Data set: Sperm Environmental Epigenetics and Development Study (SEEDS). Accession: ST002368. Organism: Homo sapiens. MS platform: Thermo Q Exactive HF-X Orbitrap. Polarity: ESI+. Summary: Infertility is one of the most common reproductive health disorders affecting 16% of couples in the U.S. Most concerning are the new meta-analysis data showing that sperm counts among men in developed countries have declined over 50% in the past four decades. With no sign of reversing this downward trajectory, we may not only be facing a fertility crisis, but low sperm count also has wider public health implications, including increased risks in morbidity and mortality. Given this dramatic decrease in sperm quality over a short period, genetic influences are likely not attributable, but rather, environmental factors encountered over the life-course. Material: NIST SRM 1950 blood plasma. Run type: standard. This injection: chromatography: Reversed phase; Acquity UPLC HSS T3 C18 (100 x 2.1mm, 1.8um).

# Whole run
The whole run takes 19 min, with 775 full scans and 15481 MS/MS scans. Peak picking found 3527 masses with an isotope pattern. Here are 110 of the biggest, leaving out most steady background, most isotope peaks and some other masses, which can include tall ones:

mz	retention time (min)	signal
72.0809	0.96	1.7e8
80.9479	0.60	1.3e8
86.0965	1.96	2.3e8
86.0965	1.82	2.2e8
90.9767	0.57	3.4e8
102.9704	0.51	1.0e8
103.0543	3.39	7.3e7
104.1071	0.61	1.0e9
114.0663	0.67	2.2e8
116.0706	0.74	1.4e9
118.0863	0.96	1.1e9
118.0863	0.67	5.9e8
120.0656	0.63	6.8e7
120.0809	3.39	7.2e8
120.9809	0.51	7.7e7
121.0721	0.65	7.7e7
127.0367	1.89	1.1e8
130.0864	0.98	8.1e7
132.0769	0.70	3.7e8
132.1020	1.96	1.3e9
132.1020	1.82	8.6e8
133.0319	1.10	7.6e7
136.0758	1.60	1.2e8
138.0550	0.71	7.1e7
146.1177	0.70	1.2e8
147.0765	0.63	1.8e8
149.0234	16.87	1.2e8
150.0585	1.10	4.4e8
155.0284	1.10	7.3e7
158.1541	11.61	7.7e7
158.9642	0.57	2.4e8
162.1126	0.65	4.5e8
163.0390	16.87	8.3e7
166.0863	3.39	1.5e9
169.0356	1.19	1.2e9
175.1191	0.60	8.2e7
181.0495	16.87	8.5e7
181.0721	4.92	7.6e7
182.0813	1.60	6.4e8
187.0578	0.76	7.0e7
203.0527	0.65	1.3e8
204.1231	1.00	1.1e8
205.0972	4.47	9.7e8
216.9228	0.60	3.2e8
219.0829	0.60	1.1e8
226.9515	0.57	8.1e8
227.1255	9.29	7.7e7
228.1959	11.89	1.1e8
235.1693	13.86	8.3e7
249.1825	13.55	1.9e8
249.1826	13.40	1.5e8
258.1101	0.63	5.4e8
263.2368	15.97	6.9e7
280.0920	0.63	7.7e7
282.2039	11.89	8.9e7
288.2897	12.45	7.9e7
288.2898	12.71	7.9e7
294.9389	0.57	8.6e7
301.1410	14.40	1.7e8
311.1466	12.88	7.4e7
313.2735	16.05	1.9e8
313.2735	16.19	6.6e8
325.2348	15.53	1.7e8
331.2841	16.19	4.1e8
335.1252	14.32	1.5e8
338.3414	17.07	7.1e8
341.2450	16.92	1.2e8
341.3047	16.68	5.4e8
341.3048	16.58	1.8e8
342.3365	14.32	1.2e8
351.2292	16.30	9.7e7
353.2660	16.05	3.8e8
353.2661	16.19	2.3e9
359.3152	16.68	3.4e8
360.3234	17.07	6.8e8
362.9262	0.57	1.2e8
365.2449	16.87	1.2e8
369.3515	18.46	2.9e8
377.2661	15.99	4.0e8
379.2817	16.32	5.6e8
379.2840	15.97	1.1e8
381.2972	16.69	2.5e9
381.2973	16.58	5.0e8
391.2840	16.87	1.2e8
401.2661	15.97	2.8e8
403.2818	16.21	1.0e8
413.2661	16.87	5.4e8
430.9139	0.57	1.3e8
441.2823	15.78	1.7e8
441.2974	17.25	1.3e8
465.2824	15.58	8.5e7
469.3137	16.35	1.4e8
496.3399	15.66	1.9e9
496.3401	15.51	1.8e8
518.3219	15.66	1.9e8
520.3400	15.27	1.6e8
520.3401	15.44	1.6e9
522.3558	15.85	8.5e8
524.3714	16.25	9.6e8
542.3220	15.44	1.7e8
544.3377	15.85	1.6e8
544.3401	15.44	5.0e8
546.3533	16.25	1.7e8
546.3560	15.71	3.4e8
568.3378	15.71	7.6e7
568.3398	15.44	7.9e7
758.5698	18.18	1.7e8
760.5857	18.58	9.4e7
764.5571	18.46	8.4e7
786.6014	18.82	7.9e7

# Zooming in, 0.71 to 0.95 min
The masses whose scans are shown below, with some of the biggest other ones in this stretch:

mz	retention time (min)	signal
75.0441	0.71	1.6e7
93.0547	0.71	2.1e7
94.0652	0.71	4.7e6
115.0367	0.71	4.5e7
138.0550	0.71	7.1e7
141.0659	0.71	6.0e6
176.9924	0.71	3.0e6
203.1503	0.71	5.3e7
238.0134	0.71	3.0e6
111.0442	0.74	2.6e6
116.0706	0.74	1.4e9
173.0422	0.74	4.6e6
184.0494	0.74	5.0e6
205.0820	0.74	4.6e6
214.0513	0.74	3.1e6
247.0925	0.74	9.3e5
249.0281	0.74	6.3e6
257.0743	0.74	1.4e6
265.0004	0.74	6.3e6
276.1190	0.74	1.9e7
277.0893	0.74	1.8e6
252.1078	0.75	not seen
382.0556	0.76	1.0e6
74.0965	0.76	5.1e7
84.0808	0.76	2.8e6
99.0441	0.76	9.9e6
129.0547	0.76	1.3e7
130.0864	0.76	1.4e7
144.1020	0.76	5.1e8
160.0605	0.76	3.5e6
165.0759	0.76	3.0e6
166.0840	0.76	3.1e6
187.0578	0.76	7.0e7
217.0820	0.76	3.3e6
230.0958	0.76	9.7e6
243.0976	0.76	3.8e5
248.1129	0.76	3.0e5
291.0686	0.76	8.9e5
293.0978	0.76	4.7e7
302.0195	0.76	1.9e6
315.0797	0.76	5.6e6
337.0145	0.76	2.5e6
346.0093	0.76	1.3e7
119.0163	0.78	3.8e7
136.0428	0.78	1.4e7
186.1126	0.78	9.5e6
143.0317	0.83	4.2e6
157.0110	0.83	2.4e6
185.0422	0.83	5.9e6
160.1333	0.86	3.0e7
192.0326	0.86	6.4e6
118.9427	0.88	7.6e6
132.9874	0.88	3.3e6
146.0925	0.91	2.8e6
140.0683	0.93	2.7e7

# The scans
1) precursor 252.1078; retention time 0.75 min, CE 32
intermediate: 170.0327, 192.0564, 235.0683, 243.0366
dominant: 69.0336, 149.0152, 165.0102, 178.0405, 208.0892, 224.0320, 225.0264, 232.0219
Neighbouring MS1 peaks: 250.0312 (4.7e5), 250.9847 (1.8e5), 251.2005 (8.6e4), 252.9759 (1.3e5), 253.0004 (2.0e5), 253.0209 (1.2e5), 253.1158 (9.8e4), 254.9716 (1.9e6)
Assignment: Composition C9H18NO7+; not identified further. This scan alone may not settle the call. Much of the strong signal is not assigned to this ion.

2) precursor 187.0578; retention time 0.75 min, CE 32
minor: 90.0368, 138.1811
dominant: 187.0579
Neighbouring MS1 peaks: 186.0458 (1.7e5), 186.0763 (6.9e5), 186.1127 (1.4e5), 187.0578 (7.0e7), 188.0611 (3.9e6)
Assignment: Composition C6H12NaO5+; not identified further. Another ion of the same compound would help confirm this.

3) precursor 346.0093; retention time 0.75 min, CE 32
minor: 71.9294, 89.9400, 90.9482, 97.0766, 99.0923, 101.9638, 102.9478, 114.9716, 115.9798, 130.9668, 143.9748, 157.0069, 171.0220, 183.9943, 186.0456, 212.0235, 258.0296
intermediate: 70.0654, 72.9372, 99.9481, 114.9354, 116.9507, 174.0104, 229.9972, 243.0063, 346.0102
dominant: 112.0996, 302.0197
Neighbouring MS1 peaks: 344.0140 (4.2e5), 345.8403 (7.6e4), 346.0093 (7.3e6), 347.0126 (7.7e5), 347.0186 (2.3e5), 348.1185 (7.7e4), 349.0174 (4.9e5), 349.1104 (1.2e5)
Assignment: Reads as iron adduct ion (FeC10H14N2O8+).

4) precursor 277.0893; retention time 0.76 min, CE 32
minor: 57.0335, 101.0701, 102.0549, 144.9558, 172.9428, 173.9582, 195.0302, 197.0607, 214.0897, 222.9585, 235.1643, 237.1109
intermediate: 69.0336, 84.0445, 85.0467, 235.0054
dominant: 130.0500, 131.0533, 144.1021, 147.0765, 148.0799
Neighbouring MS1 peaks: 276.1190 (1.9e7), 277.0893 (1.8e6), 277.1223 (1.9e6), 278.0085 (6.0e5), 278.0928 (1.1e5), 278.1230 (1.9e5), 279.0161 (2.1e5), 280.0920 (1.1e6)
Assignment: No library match. No formula scored well. By mass alone: 147.0765 C5H11N2O3+, 130.0500 C5H8NO3+, 84.0445 C4H6NO+, 69.0336 C4H5O+. Commonly read as 84.0445 (glutamate or glutamine fragment), though other structures fit. The spectrum may be mixed.

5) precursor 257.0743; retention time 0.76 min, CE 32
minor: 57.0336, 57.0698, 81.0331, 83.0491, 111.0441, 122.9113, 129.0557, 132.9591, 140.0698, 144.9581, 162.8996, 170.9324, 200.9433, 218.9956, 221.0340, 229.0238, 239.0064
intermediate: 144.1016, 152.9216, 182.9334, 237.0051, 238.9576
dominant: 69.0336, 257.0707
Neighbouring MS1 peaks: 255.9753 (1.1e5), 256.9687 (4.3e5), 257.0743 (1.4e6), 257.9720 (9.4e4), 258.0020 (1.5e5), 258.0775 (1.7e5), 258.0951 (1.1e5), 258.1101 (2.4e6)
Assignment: C8H14N2NaO6+; most likely C8H14N2O6 as [M+Na]+. No structure assigned. This scan alone may not settle the call.
Possible structures for C8H14N2O6 [M+Na]+ (probability):
  NC(CCC(=O)NC(CO)C(=O)O)C(=O)O: 0.10
  H-glu-ser-oh, NC(CCC(=O)O)C(=O)NC(CO)C(=O)O: 0.03
  other: 0.87
Fragment ions:
  m/z 57.0336 C3H5O+
  m/z 57.0698 C4H9+
  m/z 69.0336 C4H5O+ (C4H9N2NaO5 lost)
  m/z 111.0441 C6H7O2+ (C2H7N2NaO4 lost)
  m/z 129.0557 C6H9O3+ (C2H5N2NaO3 lost)
  m/z 144.1016 C7H14NO2+ (CNNaO4 lost)

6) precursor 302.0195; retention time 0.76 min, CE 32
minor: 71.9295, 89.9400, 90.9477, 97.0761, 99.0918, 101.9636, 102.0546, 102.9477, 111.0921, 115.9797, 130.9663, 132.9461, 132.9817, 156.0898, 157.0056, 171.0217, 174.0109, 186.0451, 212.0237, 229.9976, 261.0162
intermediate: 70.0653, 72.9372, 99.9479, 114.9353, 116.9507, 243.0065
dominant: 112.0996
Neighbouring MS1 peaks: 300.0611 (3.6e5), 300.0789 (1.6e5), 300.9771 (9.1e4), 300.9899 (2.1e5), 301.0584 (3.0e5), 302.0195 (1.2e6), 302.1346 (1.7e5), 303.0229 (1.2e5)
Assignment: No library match. No formula scored well. By mass alone: 99.0918 C5H11N2+, 97.0761 C5H9N2+, 70.0653 C4H8N+. Commonly read as 70.0653 (proline immonium), though other structures fit.

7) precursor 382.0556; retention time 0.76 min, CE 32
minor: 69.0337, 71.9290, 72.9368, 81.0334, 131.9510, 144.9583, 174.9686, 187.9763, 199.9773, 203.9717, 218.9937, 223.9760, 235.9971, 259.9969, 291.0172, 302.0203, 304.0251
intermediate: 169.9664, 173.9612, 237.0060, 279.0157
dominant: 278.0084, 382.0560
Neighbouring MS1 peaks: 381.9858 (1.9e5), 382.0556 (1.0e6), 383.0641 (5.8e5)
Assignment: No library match. Candidate ion formulas, none certain: C11H16N3O10S+ 0.11.

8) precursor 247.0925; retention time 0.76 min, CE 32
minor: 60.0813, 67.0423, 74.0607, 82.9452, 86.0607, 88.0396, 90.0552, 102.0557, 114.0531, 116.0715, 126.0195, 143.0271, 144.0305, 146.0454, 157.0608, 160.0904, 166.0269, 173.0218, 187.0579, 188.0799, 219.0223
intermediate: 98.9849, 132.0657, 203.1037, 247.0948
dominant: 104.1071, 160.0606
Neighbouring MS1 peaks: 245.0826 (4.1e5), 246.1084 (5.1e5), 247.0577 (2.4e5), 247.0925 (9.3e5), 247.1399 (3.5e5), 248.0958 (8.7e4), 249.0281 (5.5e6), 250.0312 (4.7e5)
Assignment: Ion formula probably C9H15N2O6+.
Possible structures for C9H16N2O7 [M+H-H2O]+ (probability):
  O=C(O)CN(CO)CCN(CC(=O)O)CC(=O)O: 0.11
  other: 0.89
Fragment ions:
  m/z 86.0607 C4H8NO+ (C5H7NO5 lost)
  m/z 90.0552 C3H8NO2+ (C6H7NO4 lost)
  m/z 102.0557 C4H8NO2+ (C5H7NO4 lost)
  m/z 116.0715 C5H10NO2+ (C4H5NO4 lost)
  m/z 132.0657 C5H10NO3+ (C4H5NO3 lost)
  m/z 160.0606 C6H10NO4+ (C3H5NO2 lost)
  m/z 203.1037 C8H15N2O4+ (CO2 lost)
  m/z 247.0948 precursor

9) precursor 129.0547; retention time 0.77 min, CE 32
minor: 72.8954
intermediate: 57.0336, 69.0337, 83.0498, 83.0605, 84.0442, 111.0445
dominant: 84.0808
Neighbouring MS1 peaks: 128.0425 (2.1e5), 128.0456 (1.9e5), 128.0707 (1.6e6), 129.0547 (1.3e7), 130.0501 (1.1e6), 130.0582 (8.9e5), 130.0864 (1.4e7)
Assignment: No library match. No formula scored well. Losses from the precursor: H2O to 111.0445, CH2O2 to 83.0498, C2H4O2 to 69.0337. By mass alone: 111.0445 C6H7O2+, 84.0442 C4H6NO+, 83.0605 C4H7N2+, 83.0498 C5H7O+, 69.0337 C4H5O+, 57.0336 C3H5O+. Commonly read as 84.0442 (glutamate or glutamine fragment), though other structures fit.

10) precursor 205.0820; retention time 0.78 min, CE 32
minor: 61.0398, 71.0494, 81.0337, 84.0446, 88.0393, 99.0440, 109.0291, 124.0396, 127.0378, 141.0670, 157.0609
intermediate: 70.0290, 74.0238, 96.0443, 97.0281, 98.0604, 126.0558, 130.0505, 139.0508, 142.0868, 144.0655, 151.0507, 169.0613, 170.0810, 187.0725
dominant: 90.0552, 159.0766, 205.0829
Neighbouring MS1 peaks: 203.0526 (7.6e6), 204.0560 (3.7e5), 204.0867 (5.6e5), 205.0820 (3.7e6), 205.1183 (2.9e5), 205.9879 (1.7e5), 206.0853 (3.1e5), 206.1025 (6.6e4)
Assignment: C7H13N2O5+; most likely C7H12N2O5 as [M+H]+. No structure assigned.
Possible structures for C7H12N2O5 [M+H]+ (probability):
  beta-aspartyl-alanine, CC(NC(=O)CC(N)C(=O)O)C(=O)O: 0.09
  Trehalamine, N=C1NC2C(O1)C(O)C(O)C2(O)CO: 0.07
  aspartylalanine, CC(NC(=O)C(N)CC(=O)O)C(=O)O: 0.05
  other: 0.79
Fragment ions:
  m/z 70.0290 C3H4NO+ (C4H9NO4 lost)
  m/z 71.0494 C4H7O+ (C3H6N2O4 lost)
  m/z 74.0238 C2H4NO2+ (C5H9NO3 lost)
  m/z 81.0337 C5H5O+ (C2H8N2O4 lost)
  m/z 84.0446 C4H6NO+ (C3H7NO4 lost)
  m/z 88.0393 C3H6NO2+ (C4H7NO3 lost)
  m/z 90.0552 C3H8NO2+ (C4H5NO3 lost)
  m/z 96.0443 C5H6NO+ (C2H7NO4 lost)
  m/z 97.0281 C5H5O2+ (C2H8N2O3 lost)
  m/z 98.0604 C5H8NO+ (C2H5NO4 lost)
  m/z 99.0440 C5H7O2+ (C2H6N2O3 lost)
  m/z 109.0291 C6H5O2+
  m/z 124.0396 C6H6NO2+
  m/z 126.0558 C6H8NO2+ (CH5NO3 lost)
  m/z 130.0505 C5H8NO3+ (C2H5NO2 lost)
  m/z 139.0508 C6H7N2O2+
  m/z 144.0655 C6H10NO3+ (CH3NO2 lost)
  m/z 151.0507 C7H7N2O2+ (3 H2O lost)
  m/z 157.0609 C6H9N2O3+ (CH4O2 lost)
  m/z 159.0766 C6H11N2O3+ (CH2O2 lost)
  m/z 169.0613 C7H9N2O3+ (2 H2O lost)
  m/z 187.0725 C7H11N2O4+ (H2O lost)
  m/z 205.0829 precursor

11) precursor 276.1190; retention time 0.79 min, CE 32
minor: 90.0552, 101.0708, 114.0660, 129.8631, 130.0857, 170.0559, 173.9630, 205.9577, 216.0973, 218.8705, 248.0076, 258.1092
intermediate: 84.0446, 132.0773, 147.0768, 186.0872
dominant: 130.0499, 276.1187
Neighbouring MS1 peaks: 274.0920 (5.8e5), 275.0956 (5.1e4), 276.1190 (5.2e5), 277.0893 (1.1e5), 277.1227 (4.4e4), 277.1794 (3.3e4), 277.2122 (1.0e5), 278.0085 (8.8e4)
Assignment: Composition C10H18N3O6+; not identified further.
Fragment ions:
  m/z 84.0446 C4H6NO+ (C6H12N2O5 lost)
  m/z 90.0552 C3H8NO2+ (C7H10N2O4 lost)
  m/z 101.0708 C4H9N2O+ (C6H9NO5 lost)
  m/z 114.0660 C4H8N3O+ (C6H10O5 lost)
  m/z 130.0499 C5H8NO3+ (C5H10N2O3 lost)
  m/z 130.0857 C6H12NO2+ (C4H6N2O4 lost)
  m/z 132.0773 C4H10N3O2+ (C6H8O4 lost)
  m/z 147.0768 C5H11N2O3+ (C5H7NO3 lost)
  m/z 170.0559 C6H8N3O3+ (C4H10O3 lost)
  m/z 186.0872 C7H12N3O3+ (C3H6O3 lost)
  m/z 216.0973 C8H14N3O4+ (C2H4O2 lost)
  m/z 258.1092 C10H16N3O5+ (H2O lost)
  m/z 276.1187 precursor

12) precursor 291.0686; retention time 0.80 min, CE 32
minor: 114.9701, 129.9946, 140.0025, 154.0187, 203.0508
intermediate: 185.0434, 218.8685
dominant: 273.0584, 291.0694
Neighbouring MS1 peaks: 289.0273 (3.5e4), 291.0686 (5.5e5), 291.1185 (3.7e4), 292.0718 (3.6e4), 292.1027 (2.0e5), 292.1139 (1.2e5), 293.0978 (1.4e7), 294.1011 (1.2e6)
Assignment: Composition C9H16NaO9+; not identified further. This scan alone may not settle the call.
Possible structures for C9H16O9 [M+Na]+ (probability):
  2-(beta-mannosyl)-glyceric acid, O=C(O)C(CO)OC1OC(CO)C(O)C(O)C1O: 0.38
  beta-mannosylglycerate, O=C(OC1OC(CO)C(O)C(O)C1O)C(O)CO: 0.13
  other: 0.49
Fragment ions:
  m/z 273.0584 C9H14NaO8+ (H2O lost)
  m/z 291.0694 precursor

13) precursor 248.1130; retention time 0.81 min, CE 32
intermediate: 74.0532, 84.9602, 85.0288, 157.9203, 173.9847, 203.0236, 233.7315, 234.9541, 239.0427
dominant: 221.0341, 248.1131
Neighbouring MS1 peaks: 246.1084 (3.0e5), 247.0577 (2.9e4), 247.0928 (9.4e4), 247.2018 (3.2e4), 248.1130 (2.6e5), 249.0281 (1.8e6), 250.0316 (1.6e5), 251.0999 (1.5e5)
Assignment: Composition C10H18NO6+; not identified further. This scan alone may not settle the call. Much of the strong signal is not assigned to this ion.

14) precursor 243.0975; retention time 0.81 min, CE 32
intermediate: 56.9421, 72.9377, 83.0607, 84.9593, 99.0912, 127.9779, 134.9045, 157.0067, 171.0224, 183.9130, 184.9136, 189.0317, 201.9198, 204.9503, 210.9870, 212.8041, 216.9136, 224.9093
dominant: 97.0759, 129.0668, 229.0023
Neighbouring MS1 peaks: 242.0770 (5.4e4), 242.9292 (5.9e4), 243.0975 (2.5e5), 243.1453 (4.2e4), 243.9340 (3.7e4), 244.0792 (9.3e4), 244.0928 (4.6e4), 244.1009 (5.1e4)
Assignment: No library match. No formula scored well. By mass alone: 99.0912 C5H11N2+, 97.0759 C5H9N2+, 83.0607 C4H7N2+.

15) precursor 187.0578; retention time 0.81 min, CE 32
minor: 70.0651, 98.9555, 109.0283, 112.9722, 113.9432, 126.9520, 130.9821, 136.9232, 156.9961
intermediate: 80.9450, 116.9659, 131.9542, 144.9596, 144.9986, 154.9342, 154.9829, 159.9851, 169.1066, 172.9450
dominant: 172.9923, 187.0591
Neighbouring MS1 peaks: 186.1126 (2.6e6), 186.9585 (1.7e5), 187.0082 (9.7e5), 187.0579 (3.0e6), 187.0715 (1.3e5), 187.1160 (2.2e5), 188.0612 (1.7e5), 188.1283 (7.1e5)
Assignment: Composition C6H12NaO5+; not identified further. Another ion of the same compound would help confirm this. Much of the strong signal is not assigned to this ion.

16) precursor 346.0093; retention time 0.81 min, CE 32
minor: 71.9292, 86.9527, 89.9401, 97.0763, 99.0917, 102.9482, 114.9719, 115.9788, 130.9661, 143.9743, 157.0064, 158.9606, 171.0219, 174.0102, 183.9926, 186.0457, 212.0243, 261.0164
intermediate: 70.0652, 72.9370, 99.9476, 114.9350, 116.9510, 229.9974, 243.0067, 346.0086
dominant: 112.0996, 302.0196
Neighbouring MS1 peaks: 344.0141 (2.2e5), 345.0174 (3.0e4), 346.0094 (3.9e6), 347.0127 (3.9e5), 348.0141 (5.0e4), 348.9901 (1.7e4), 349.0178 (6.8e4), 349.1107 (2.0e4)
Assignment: Reads as iron adduct ion (FeC10H14N2O8+).

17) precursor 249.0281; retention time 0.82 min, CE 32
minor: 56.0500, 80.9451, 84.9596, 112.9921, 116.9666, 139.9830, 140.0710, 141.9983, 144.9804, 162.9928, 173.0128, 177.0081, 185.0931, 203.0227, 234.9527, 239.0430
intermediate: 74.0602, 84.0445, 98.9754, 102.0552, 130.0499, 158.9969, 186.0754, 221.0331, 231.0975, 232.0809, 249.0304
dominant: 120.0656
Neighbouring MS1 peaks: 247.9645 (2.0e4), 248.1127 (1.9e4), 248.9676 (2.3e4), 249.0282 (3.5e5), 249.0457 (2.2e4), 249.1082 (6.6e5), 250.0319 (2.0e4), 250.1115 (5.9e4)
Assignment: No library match. No formula scored well. By mass alone: 130.0499 C5H8NO3+, 102.0552 C4H8NO2+, 84.0445 C4H6NO+, 74.0602 C3H8NO+, 56.0500 C3H6N+. Commonly read as 84.0445 (glutamate or glutamine fragment), though other structures fit. The spectrum may be mixed.

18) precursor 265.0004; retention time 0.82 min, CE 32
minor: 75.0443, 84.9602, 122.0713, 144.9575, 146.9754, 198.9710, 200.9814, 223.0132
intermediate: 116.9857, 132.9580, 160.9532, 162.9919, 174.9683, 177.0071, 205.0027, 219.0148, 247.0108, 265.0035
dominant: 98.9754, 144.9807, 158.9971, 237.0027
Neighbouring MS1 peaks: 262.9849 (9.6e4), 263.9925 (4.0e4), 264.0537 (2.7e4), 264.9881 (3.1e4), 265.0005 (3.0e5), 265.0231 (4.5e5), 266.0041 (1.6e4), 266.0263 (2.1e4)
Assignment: Likely inorganic or metal-containing ion. This scan alone may not settle the call. The spectrum may be mixed.

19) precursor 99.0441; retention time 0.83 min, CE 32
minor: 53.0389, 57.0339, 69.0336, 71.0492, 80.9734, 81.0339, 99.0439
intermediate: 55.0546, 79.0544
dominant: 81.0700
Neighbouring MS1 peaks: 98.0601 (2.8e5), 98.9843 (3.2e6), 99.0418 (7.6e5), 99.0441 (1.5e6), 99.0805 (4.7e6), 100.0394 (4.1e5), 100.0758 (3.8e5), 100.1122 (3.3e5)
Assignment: C5H7O2+; most likely C5H6O2 as [M+H]+. No structure assigned. The spectrum may be mixed.

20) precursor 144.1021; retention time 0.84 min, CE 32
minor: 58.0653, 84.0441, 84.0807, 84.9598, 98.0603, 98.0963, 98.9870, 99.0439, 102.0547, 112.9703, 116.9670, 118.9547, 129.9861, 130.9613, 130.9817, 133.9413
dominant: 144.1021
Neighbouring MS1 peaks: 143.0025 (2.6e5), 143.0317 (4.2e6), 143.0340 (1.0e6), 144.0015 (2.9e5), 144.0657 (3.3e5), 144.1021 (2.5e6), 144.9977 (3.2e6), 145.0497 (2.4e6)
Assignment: Composition C7H14NO2+; not identified further.
Fragment ions:
  m/z 58.0653 C3H8N+ (C4H6O2 lost)
  m/z 84.0441 C4H6NO+ (C3H8O lost)
  m/z 84.0807 C5H10N+ (C2H4O2 lost)
  m/z 98.0603 C5H8NO+ (C2H6O lost)
  m/z 98.0963 C6H12N+ (CH2O2 lost)
  m/z 99.0439 C5H7O2+ (C2H7N lost)
  m/z 102.0547 C4H8NO2+ (C3H6 lost)
  m/z 144.1021 precursor

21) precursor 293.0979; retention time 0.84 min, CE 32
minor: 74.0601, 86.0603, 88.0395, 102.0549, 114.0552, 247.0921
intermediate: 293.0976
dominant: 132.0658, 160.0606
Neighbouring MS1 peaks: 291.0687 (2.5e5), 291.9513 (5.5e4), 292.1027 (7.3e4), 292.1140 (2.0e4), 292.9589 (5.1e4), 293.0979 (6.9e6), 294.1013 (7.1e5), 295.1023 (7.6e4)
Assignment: Putatively EDTA (C10H16N2O8, [M+H]+): O=C(O)CN(CCN(CC(=O)O)CC(=O)O)CC(=O)O.
Fragment ions:
  m/z 74.0601 C3H8NO+
  m/z 86.0603 C4H8NO+
  m/z 88.0395 C3H6NO2+
  m/z 102.0549 C4H8NO2+ (C6H9NO6 lost)
  m/z 114.0552 C5H8NO2+ (C5H9NO6 lost)
  m/z 132.0658 C5H10NO3+ (C5H7NO5 lost)
  m/z 160.0606 C6H10NO4+ (*CCN(CC(=O)O)CC(=O)O)
  m/z 247.0921 C9H15N2O6+ (CH2O2 lost)
  m/z 293.0976 precursor

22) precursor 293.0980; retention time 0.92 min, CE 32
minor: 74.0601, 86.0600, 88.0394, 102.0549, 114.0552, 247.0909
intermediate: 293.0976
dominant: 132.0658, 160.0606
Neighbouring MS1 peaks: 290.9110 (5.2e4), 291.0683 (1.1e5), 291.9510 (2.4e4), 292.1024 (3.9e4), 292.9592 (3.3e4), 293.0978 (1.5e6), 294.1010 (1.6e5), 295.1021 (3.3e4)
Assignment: Level 2: EDTA | C10H16N2O8 | [M+H]+ | O=C(O)CN(CCN(CC(=O)O)CC(=O)O)CC(=O)O.
Fragment ions:
  m/z 74.0601 C3H8NO+
  m/z 86.0600 C4H8NO+
  m/z 88.0394 C3H6NO2+
  m/z 102.0549 C4H8NO2+ (C6H9NO6 lost)
  m/z 114.0552 C5H8NO2+ (C5H9NO6 lost)
  m/z 132.0658 C5H10NO3+ (C5H7NO5 lost)
  m/z 160.0606 C6H10NO4+ (*CCN(CC(=O)O)CC(=O)O)
  m/z 293.0976 precursor

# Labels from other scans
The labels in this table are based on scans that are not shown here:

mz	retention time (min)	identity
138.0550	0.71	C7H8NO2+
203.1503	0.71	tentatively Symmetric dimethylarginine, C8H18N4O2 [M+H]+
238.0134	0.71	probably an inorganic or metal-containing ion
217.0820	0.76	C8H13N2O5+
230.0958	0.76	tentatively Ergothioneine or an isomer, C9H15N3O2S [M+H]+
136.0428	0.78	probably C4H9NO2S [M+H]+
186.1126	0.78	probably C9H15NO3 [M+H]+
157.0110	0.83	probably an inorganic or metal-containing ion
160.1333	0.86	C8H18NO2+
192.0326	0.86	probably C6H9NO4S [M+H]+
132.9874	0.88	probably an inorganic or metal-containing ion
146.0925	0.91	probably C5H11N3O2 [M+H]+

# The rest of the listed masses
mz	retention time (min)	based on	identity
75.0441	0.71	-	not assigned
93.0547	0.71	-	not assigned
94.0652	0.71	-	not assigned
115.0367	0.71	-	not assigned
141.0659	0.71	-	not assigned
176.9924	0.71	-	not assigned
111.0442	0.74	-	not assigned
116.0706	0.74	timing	probably [M+NH4]+ of the molecule that gives 99.0441 (C5H6O2)
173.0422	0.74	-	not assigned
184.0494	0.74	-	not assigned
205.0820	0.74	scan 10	probably C7H12N2O5 [M+H]+
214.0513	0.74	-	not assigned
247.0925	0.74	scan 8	tentatively C9H15N2O6+
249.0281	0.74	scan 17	not assigned
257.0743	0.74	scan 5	probably C8H14N2O6 [M+Na]+
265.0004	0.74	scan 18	probably an inorganic or metal-containing ion
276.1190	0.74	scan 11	C10H18N3O6+
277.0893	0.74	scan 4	not assigned
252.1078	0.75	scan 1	probably C9H18NO7+ (the spectrum may be mixed) (not in the survey scan, so doubtful)
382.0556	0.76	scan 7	not assigned
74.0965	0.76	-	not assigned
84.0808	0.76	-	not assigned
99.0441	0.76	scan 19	probably C5H6O2 [M+H]+ (the spectrum may be mixed)
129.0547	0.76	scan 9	not assigned
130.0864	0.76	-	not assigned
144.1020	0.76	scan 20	C7H14NO2+
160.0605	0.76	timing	probably an in-source fragment of the molecule that gives 293.0978 (putatively EDTA), usually a lab contaminant
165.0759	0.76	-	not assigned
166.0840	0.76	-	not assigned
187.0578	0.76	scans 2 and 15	probably C6H12NaO5+
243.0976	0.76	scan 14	not assigned
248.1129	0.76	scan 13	probably C10H18NO6+ (the spectrum may be mixed)
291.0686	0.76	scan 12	probably C9H16NaO9+
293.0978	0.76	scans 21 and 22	putatively EDTA, C10H16N2O8 [M+H]+, usually a lab contaminant
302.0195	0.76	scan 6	not assigned
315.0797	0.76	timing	probably [M+Na]+ of the molecule that gives 293.0978 (putatively EDTA), usually a lab contaminant
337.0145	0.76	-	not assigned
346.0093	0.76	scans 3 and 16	probably an iron adduct ion
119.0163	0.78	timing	probably [M+H-NH3]+ of the molecule that gives 136.0428 (C4H9NO2S)
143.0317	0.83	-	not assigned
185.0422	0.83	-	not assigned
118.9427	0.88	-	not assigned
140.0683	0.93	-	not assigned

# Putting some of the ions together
- At 0.76 min, 3 masses probably come from one molecule, putatively EDTA (C10H16N2O8), usually a lab contaminant: 293.0978 [M+H]+, 315.0797 [M+Na]+ and 160.0605 fragment.
- At 0.76 min, 2 masses probably come from one molecule, C5H6O2: 99.0441 [M+H]+ and 116.0706 [M+NH4]+.
- At 0.78 min, 2 masses probably come from one molecule, C4H9NO2S: 136.0428 [M+H]+ and 119.0163 [M+H-NH3]+.